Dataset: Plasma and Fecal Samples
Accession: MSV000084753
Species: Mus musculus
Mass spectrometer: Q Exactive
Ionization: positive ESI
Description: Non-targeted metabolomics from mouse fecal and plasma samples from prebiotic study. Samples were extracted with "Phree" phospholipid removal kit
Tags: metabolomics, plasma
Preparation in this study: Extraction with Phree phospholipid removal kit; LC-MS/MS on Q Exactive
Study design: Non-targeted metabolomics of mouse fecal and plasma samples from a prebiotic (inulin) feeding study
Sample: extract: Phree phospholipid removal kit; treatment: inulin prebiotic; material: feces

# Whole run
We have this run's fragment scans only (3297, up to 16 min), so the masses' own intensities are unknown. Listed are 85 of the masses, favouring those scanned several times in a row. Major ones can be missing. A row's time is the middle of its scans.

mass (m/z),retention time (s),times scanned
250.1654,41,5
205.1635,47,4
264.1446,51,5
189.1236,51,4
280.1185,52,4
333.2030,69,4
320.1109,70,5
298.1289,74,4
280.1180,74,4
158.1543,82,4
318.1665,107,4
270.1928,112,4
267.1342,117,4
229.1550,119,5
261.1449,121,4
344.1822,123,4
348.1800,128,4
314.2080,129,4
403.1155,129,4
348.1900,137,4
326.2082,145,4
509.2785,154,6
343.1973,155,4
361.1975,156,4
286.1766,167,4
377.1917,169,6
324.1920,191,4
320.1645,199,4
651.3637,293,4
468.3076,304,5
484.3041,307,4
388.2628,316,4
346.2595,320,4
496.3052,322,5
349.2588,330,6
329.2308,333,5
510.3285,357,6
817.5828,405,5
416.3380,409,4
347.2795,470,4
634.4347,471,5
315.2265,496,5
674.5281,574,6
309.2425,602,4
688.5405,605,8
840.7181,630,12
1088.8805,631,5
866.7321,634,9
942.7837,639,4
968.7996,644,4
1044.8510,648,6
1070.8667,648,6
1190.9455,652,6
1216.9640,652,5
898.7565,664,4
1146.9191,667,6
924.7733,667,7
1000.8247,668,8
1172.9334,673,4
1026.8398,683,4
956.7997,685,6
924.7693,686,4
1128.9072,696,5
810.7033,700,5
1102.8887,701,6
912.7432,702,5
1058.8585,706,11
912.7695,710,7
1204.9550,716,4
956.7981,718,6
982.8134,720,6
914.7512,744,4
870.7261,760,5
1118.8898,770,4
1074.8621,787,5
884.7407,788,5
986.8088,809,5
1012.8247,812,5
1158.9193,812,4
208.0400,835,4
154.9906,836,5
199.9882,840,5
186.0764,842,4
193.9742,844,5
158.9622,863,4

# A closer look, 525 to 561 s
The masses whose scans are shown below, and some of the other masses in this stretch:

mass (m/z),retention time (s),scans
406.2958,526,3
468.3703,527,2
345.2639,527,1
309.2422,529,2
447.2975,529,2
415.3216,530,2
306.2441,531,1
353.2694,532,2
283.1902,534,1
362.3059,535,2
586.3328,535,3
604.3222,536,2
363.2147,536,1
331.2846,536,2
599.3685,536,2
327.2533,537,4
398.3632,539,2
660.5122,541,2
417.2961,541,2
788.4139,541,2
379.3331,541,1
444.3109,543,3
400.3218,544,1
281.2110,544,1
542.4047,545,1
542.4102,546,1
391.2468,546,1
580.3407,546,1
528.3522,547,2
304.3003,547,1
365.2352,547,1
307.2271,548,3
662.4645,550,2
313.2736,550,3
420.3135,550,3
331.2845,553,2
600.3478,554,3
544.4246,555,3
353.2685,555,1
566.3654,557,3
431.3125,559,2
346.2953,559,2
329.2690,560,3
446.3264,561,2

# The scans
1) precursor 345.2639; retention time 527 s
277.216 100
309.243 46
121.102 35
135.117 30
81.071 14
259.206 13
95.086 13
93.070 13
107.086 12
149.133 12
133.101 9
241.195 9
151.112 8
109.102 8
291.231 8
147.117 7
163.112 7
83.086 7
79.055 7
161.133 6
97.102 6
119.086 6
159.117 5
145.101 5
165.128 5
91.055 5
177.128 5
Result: Ion C19H37O5+, likely [M+H]+ of C19H36O5; structure open. Confidence 0.99. Class: Fatty Acyls.
Fragment ions:
79.055: C6H7+
81.071: C6H9+
83.086: C6H11+
91.055: C7H7+
93.070: C7H9+
95.086: C7H11+
97.102: C7H13+
107.086: C8H11+
109.102: C8H13+
119.086: C9H11+
121.102: C9H13+
133.101: C10H13+
135.117: C10H15+
145.101: C11H13+
147.117: C11H15+
149.133: C11H17+
151.112: C10H15O+
159.117: C12H15+
161.133: C12H17+
163.112: C11H15O+
165.128: C11H17O+
177.128: C12H17O+
241.195: C18H25+
259.206: C18H27O+
277.216: C18H29O2+
291.231: C19H31O2+ (loss of 3 H2O)
309.243: C19H33O3+ (loss of 2 H2O)

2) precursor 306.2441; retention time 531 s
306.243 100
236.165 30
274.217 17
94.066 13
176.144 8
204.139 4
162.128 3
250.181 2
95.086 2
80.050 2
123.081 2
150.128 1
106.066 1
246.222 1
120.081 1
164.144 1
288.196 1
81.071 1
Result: Best ion formula, uncertain: C19H32NO2+. Confidence 0.71.
Fragment ions:
80.050: C5H6N+
81.071: C6H9+
94.066: C6H8N+
95.086: C7H11+
106.066: C7H8N+
120.081: C8H10N+ (loss of C11H22O2)
123.081: C8H11O+ (loss of C11H21NO)
150.128: C10H16N+ (loss of C9H16O2)
162.128: C11H16N+ (loss of C8H16O2)
164.144: C11H18N+ (loss of C8H14O2)
176.144: C12H18N+ (loss of C7H14O2)
204.139: C13H18NO+ (loss of C6H14O)
236.165: C14H22NO2+ (loss of C5H10)
246.222: C17H28N+ (loss of C2H4O2)
250.181: C15H24NO2+ (loss of C4H8)
274.217: C18H28NO+ (loss of CH4O)
306.243: C19H32NO2+ precursor

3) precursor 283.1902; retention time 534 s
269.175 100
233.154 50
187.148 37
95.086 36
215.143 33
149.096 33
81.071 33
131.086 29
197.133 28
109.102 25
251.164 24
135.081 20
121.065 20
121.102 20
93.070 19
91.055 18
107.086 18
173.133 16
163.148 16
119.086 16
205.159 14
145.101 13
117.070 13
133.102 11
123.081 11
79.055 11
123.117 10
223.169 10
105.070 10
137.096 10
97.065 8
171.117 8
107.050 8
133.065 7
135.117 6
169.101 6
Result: Ion C16H27O4+, likely [M+H]+ of C16H26O4; structure open. Confidence 0.82.
Fragment ions:
79.055: C6H7+
81.071: C6H9+
91.055: C7H7+ (loss of C9H20O4)
93.070: C7H9+ (loss of C9H18O4)
95.086: C7H11+ (loss of C9H16O4)
97.065: C6H9O+ (loss of C10H18O3)
105.070: C8H9+ (loss of C8H18O4)
107.050: C7H7O+ (loss of C9H20O3)
107.086: C8H11+ (loss of C8H16O4)
109.102: C8H13+ (loss of C8H14O4)
117.070: C9H9+
119.086: C9H11+ (loss of C7H16O4)
121.065: C8H9O+ (loss of C8H18O3)
121.102: C9H13+ (loss of C7H14O4)
123.081: C8H11O+ (loss of C8H16O3)
123.117: C9H15+ (loss of C7H12O4)
131.086: C10H11+
133.065: C9H9O+
133.102: C10H13+ (loss of C6H14O4)
135.081: C9H11O+ (loss of C7H16O3)
135.117: C10H15+ (loss of C6H12O4)
137.096: C9H13O+ (loss of C7H14O3)
145.101: C11H13+
149.096: C10H13O+ (loss of C6H14O3)
163.148: C12H19+ (loss of C4H8O4)
169.101: C13H13+
171.117: C13H15+
173.133: C13H17+
187.148: C14H19+
197.133: C15H17+
205.159: C14H21O+ (loss of C2H6O3)
215.143: C15H19O+
223.169: C14H23O2+ (loss of C2H4O2)
233.154: C15H21O2+
251.164: C15H23O3+ (loss of CH4O)
269.175: C15H25O4+ (loss of CH2)

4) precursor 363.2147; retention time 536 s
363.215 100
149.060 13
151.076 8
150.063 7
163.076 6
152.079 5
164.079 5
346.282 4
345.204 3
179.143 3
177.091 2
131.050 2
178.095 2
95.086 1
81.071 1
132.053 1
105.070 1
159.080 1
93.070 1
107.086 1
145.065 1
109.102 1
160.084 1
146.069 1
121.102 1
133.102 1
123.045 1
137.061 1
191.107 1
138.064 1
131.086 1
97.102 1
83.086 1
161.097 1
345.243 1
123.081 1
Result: Composition C19H32NaO5+; not identified further. Another ion of the same compound would help confirm this. Confidence 0.96.
Fragment ions:
81.071: C6H9+
83.086: C6H11+
93.070: C7H9+
95.086: C7H11+
97.102: C7H13+
105.070: C8H9+
107.086: C8H11+
109.102: C8H13+
121.102: C9H13+
123.045: C7H7O2+
123.081: C8H11O+
131.050: C9H7O+
131.086: C10H11+
133.102: C10H13+
137.061: C8H9O2+
145.065: C10H9O+
149.060: C9H9O2+
151.076: C9H11O2+
159.080: C11H11O+
161.097: C11H13O+
163.076: C10H11O2+
177.091: C11H13O2+
179.143: C12H19O+ (loss of C7H13NaO4)
191.107: C12H15O2+
345.204: C19H30NaO4+ (loss of H2O)
363.215: C19H32NaO5+ precursor

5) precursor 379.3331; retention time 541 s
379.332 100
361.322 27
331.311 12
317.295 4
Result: Composition C23H43N2O2+; not identified further. Confidence 1.00.
Fragment ions:
317.295: C21H37N2+ (loss of C2H6O2)
331.311: C22H39N2+ (loss of CH4O2)
361.322: C23H41N2O+ (loss of H2O)
379.332: C23H43N2O2+ precursor

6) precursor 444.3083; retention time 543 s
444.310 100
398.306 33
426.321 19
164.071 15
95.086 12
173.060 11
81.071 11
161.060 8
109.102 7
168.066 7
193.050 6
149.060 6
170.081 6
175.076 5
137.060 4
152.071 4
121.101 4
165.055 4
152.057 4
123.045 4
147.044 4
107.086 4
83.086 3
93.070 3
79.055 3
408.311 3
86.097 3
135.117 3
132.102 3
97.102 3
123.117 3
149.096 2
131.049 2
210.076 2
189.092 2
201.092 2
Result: Best ion formula, uncertain: C27H42NO4+. Confidence 0.80.
Fragment ions:
79.055: C6H7+
81.071: C6H9+
83.086: C6H11+
86.097: C5H12N+
93.070: C7H9+
95.086: C7H11+
97.102: C7H13+
107.086: C8H11+
109.102: C8H13+
121.101: C9H13+
123.045: C7H7O2+
123.117: C9H15+
131.049: C9H7O+
132.102: C6H14NO2+
135.117: C10H15+
137.060: C8H9O2+
147.044: C9H7O2+
149.060: C9H9O2+
149.096: C10H13O+
152.071: C8H10NO2+
161.060: C10H9O2+
164.071: C9H10NO2+
165.055: C9H9O3+
168.066: C8H10NO3+
170.081: C8H12NO3+
173.060: C11H9O2+
175.076: C11H11O2+
189.092: C12H13O2+
193.050: C10H9O4+
201.092: C13H13O2+
210.076: C10H12NO4+
398.306: C26H40NO2+ (loss of CH2O2)
444.310: C27H42NO4+ precursor
Possible structures for C27H41NO4 [M+H]+ (probability):
CCC=CCC=CCC=CCCCCCCCCNC(Cc1ccc(O)c(O)c1)C(=O)O (in silico): 0.10
other: 0.90

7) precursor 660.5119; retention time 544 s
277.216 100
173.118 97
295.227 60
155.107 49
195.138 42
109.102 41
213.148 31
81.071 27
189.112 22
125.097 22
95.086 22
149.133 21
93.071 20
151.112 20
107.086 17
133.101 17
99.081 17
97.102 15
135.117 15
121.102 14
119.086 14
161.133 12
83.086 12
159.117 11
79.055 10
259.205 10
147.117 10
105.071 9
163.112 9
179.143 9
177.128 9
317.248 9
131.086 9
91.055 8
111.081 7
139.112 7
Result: Small ions: 161.133 C12H17+, 159.117 C12H15+, 149.133 C11H17+, 147.117 C11H15+, 135.117 C10H15+, 133.101 C10H13+, 131.086 C10H11+, 125.097 C8H13O+, 121.102 C9H13+, 119.086 C9H11+, 111.081 C7H11O+, 109.102 C8H13+, 107.086 C8H11+, 105.071 C8H9+, 99.081 C6H11O+, 97.102 C7H13+, 95.086 C7H11+, 93.071 C7H9+, 91.055 C7H7+, 83.086 C6H11+, 81.071 C6H9+, 79.055 C6H7+. Formula candidates: C40H71NO4P+, score 0.20.

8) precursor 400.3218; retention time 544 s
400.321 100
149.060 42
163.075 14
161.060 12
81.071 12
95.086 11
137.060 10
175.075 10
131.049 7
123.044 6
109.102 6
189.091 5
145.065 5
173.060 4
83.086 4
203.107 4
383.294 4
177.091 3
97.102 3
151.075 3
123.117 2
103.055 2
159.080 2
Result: C26H42NO2+ fits the precursor's mass; [M+H]+ of C26H41NO2. Structure not assigned.
Fragment ions:
81.071: C6H9+
83.086: C6H11+
95.086: C7H11+
97.102: C7H13+
103.055: C8H7+
109.102: C8H13+
123.044: C7H7O2+
123.117: C9H15+
131.049: C9H7O+
137.060: C8H9O2+
145.065: C10H9O+
149.060: C9H9O2+
151.075: C9H11O2+
159.080: C11H11O+
161.060: C10H9O2+
163.075: C10H11O2+
173.060: C11H9O2+
175.075: C11H11O2+
177.091: C11H13O2+
189.091: C12H13O2+
203.107: C13H15O2+ (loss of C13H27N)
383.294: C26H39O2+ (loss of NH3)
400.321: C26H42NO2+ precursor

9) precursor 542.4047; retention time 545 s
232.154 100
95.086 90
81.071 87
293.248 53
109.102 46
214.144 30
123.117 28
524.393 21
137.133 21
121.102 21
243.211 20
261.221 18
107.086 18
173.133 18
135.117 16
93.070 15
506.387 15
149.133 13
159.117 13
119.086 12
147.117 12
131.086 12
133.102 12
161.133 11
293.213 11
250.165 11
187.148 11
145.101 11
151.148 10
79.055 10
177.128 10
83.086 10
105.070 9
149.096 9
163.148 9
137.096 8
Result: Best ion formula, uncertain: C30H56NO7+. This spectrum alone may not be enough to confirm it. Confidence 0.54.
Fragment ions:
79.055: C6H7+
81.071: C6H9+
83.086: C6H11+
93.070: C7H9+
95.086: C7H11+
105.070: C8H9+
107.086: C8H11+
109.102: C8H13+
119.086: C9H11+
121.102: C9H13+
123.117: C9H15+
131.086: C10H11+
133.102: C10H13+
135.117: C10H15+
137.096: C9H13O+
137.133: C10H17+
145.101: C11H13+
147.117: C11H15+
149.096: C10H13O+
149.133: C11H17+
151.148: C11H19+
159.117: C12H15+
161.133: C12H17+
163.148: C12H19+
173.133: C13H17+
177.128: C12H17O+
187.148: C14H19+
214.144: C11H20NO3+
232.154: C11H22NO4+
243.211: C18H27+
250.165: C11H24NO5+
261.221: C18H29O+
293.213: C18H29O3+
293.248: C19H33O2+
506.387: C30H52NO5+ (loss of 2 H2O)
524.393: C30H54NO6+ (loss of H2O)

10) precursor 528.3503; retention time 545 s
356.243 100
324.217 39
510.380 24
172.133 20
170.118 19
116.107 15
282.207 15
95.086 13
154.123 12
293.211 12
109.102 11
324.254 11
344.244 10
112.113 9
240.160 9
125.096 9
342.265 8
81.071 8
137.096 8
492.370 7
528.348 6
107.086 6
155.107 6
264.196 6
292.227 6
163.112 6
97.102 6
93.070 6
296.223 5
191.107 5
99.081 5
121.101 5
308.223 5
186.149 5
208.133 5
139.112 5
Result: Small ions: 121.101 C9H13+, 116.107 C6H14NO+, 112.113 C7H14N+, 109.102 C8H13+, 107.086 C8H11+, 99.081 C6H11O+, 97.102 C7H13+, 95.086 C7H11+, 93.070 C7H9+, 81.071 C6H9+.

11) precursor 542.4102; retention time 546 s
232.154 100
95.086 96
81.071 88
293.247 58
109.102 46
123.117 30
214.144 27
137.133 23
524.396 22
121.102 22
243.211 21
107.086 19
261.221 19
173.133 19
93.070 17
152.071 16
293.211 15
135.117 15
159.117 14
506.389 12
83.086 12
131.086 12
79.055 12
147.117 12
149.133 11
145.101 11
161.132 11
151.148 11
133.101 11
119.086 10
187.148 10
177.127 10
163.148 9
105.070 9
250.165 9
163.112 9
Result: Precursor loses 2 H2O to 506.389. Formula candidates: C27H62NO5P2+, score 0.76. Under C27H62NO5P2+: assigned ions: 506.389 C27H58NO3P2+, 293.247 C19H33O2+, 261.221 C18H29O+, 243.211 C18H27+, 187.148 C14H19+, 177.127 C12H17O+, 173.133 C13H17+, 163.148 C12H19+, 163.112 C11H15O+, 161.132 C12H17+, 159.117 C12H15+, 152.071 C8H10NO2+, 151.148 C11H19+, 149.133 C11H17+, 147.117 C11H15+, 145.101 C11H13+, 137.133 C10H17+, 135.117 C10H15+, 133.101 C10H13+, 131.086 C10H11+, 123.117 C9H15+, 121.102 C9H13+, 119.086 C9H11+, 109.102 C8H13+, 107.086 C8H11+, 105.070 C8H9+, 95.086 C7H11+, 93.070 C7H9+, 83.086 C6H11+, 81.071 C6H9+, 79.055 C6H7+.

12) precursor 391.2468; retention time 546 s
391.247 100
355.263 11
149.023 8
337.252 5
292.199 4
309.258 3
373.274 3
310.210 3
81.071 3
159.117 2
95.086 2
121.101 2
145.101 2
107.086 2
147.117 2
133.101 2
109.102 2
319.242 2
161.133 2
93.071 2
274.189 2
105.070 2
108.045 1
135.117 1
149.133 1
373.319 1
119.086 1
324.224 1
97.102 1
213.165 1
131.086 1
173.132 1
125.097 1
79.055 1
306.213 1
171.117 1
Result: Ion C21H36NaO5+, likely [M+Na]+ of C21H36O5; structure open. Confidence 0.74.
Fragment ions:
79.055: C6H7+
81.071: C6H9+
93.071: C7H9+
95.086: C7H11+
97.102: C7H13+
105.070: C8H9+
107.086: C8H11+
109.102: C8H13+
119.086: C9H11+
121.101: C9H13+
125.097: C8H13O+
131.086: C10H11+
133.101: C10H13+
135.117: C10H15+
145.101: C11H13+
147.117: C11H15+
149.023: C8H5O3+
149.133: C11H17+
159.117: C12H15+
161.133: C12H17+
171.117: C13H15+
173.132: C13H17+
213.165: C16H21+
391.247: C21H36NaO5+ precursor

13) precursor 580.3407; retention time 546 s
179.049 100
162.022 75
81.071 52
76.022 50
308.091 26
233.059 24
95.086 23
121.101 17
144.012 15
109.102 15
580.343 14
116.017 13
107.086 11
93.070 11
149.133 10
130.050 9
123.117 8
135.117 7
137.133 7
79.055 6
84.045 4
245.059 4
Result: Best ion formula, uncertain: C30H50N3O6S+. Confidence 0.89. Class: Carboxylic acids and derivatives.
Fragment ions:
76.022: C2H6NS+
79.055: C6H7+
81.071: C6H9+
84.045: C4H6NO+
93.070: C7H9+
95.086: C7H11+
107.086: C8H11+
109.102: C8H13+
116.017: C4H6NOS+
121.101: C9H13+
123.117: C9H15+
130.050: C5H8NO3+
135.117: C10H15+
137.133: C10H17+
144.012: C5H6NO2S+
149.133: C11H17+
162.022: C5H8NO3S+
580.343: C30H50N3O6S+ precursor

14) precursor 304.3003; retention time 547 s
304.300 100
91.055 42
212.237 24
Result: [M]+ of C21H38N: Benzododecinium, CCCCCCCCCCCC[N+](C)(C)Cc1ccccc1, or an isomer much like it. Confidence 0.97. Class: Benzene and substituted derivatives.
Fragment ions:
91.055: C7H7+
212.237: C14H30N+ (loss of C7H8)
304.300: C21H38N+ precursor

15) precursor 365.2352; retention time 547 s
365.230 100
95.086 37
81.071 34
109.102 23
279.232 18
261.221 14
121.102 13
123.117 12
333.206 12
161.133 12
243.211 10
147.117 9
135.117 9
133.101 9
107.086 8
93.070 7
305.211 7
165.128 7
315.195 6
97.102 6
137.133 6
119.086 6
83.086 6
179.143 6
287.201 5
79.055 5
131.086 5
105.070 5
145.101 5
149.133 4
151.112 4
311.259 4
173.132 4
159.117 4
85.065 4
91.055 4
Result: Small ions: 173.132 C13H17+, 161.133 C12H17+, 159.117 C12H15+, 149.133 C11H17+, 147.117 C11H15+, 145.101 C11H13+, 137.133 C10H17+, 135.117 C10H15+, 133.101 C10H13+, 131.086 C10H11+, 123.117 C9H15+, 121.102 C9H13+, 119.086 C9H11+, 109.102 C8H13+, 107.086 C8H11+, 105.070 C8H9+, 97.102 C7H13+, 95.086 C7H11+, 93.070 C7H9+, 91.055 C7H7+, 85.065 C5H9O+, 83.086 C6H11+, 81.071 C6H9+, 79.055 C6H7+. Formula candidates: C18H37O5S+, score 0.17.

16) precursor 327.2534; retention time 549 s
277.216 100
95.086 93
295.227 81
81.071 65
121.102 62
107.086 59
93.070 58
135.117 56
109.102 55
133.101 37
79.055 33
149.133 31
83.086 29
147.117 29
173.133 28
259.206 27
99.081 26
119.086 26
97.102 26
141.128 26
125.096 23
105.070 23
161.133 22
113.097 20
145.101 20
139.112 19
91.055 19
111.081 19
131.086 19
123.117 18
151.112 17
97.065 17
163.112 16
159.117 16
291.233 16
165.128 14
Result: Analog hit: methyl (2E,6E,10R)-10,11-dihydroxy-3,7,11-trimethyldodeca-2,6-dienoate | COC(=O)C=C(C)CCC=C(C)CCC(O)C(C)(C)O | [M+H]+ | delta +42.0470 | +C3H6. Ion C19H35O4+, neutral C19H34O4. The link is tentative.
Fragment ions:
79.055: C6H7+
81.071: C6H9+
83.086: C6H11+
91.055: C7H7+
93.070: C7H9+
95.086: C7H11+
97.102: C7H13+
105.070: C8H9+
107.086: C8H11+
109.102: C8H13+
111.081: C7H11O+
113.097: C7H13O+
119.086: C9H11+
121.102: C9H13+
123.117: C9H15+
125.096: C8H13O+
131.086: C10H11+
133.101: C10H13+
135.117: C10H15+ (loss of C9H20O4)
145.101: C11H13+
147.117: C11H15+
149.133: C11H17+ (loss of C8H18O4)
151.112: C10H15O+ (loss of C9H20O3)
159.117: C12H15+
161.133: C12H17+
165.128: C11H17O+ (loss of C8H18O3)
173.133: C13H17+
259.206: C18H27O+
277.216: C18H29O2+
295.227: C18H31O3+ (loss of CH4O)

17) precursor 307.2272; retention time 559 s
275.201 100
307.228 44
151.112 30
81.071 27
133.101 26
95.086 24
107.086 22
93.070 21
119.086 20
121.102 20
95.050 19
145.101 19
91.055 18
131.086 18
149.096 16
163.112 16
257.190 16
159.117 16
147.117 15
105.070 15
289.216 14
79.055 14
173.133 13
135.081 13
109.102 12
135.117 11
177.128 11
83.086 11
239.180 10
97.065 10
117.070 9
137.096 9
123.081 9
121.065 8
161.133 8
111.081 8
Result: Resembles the [M+H-2H2O]+ spectrum of FA 18:2;O3 (m/z 293.2111); the precursor differs by +CH2. Ion formula C19H31O3+. Most simply one more CH2 (methylated form or homolog), position undetermined. The link is tentative.
Fragment ions:
79.055: C6H7+
81.071: C6H9+
83.086: C6H11+
91.055: C7H7+
93.070: C7H9+
95.050: C6H7O+
95.086: C7H11+
97.065: C6H9O+
105.070: C8H9+
107.086: C8H11+
109.102: C8H13+ (loss of C11H18O3)
111.081: C7H11O+ (loss of C12H20O2)
117.070: C9H9+ (loss of C10H22O3)
119.086: C9H11+ (loss of C10H20O3)
121.065: C8H9O+ (loss of C11H22O2)
121.102: C9H13+ (loss of C10H18O3)
123.081: C8H11O+ (loss of C11H20O2)
131.086: C10H11+ (loss of C9H20O3)
133.101: C10H13+ (loss of C9H18O3)
135.081: C9H11O+ (loss of C10H20O2)
135.117: C10H15+ (loss of C9H16O3)
137.096: C9H13O+ (loss of C10H18O2)
145.101: C11H13+ (loss of C8H18O3)
147.117: C11H15+ (loss of C8H16O3)
149.096: C10H13O+ (loss of C9H18O2)
151.112: C10H15O+ (loss of C9H16O2)
159.117: C12H15+ (loss of C7H16O3)
161.133: C12H17+ (loss of C7H14O3)
163.112: C11H15O+ (loss of C8H16O2)
173.133: C13H17+ (loss of C6H14O3)
177.128: C12H17O+ (loss of C7H14O2)
239.180: C18H23+
257.190: C18H25O+
275.201: C18H27O2+ (loss of CH4O)
289.216: C19H29O2+ (loss of H2O)
307.228: C19H31O3+ precursor

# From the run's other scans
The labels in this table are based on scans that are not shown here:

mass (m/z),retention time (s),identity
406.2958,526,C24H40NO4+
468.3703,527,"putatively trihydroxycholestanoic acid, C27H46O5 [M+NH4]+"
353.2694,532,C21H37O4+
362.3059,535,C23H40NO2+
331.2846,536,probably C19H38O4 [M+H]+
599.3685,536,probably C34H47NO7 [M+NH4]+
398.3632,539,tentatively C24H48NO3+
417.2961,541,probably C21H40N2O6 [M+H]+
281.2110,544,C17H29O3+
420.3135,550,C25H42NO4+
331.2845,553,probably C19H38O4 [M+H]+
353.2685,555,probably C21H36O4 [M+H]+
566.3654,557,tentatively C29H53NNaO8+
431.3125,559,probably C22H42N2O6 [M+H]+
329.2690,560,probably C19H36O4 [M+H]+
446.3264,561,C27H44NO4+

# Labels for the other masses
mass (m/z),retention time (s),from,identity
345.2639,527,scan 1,probably C19H36O5 [M+H]+
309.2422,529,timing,probably [M+H-2H2O]+ of the molecule that gives 345.2639 (C19H36O5)
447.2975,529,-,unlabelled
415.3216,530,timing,probably [M+H-2H2O]+ of the molecule that gives 468.3703 (putatively trihydroxycholestanoic acid)
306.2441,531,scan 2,tentatively C19H32NO2+
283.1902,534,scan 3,probably C16H26O4 [M+H]+
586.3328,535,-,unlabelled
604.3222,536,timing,probably [M+Na]+ of the molecule that gives 599.3685 (C34H47NO7)
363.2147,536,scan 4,probably C19H32NaO5+
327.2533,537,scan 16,probably C19H34O4 [M+H]+
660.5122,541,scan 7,unlabelled
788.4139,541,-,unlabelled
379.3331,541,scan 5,C23H43N2O2+
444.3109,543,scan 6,tentatively C27H42NO4+
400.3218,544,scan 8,probably C26H41NO2 [M+H]+
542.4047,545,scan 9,tentatively C30H56NO7+
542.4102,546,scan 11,unlabelled
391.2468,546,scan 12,probably C21H36O5 [M+Na]+
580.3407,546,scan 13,tentatively C30H50N3O6S+
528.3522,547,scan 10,unlabelled
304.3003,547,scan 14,"Benzododecinium or an isomer, C21H38N [M]+, usually a lab contaminant"
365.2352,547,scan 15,unlabelled
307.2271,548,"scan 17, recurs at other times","C19H31O3+ (perhaps background, or a peak's tail)"
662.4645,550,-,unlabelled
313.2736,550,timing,probably [M+H-H2O]+ of the molecule that gives 331.2845 (C19H38O4)
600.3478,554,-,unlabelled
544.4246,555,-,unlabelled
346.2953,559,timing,probably [M+NH4]+ of the molecule that gives 329.2690 (C19H36O4)

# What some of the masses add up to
- At 527 s, 2 masses probably come from one molecule, putatively trihydroxycholestanoic acid (C27H46O5): 468.3703 [M+NH4]+ and 415.3216 [M+H-2H2O]+.
- At 527 s, 2 masses probably come from one molecule, C19H36O5: 345.2639 [M+H]+ and 309.2422 [M+H-2H2O]+.
- At 536 s, 2 masses probably come from one molecule, C34H47NO7: 599.3685 [M+NH4]+ and 604.3222 [M+Na]+.
- At 553 s, 2 masses probably come from one molecule, C19H38O4: 331.2845 [M+H]+ and 313.2736 [M+H-H2O]+.
- At 560 s, 2 masses probably come from one molecule, C19H36O4: 329.2690 [M+H]+ and 346.2953 [M+NH4]+.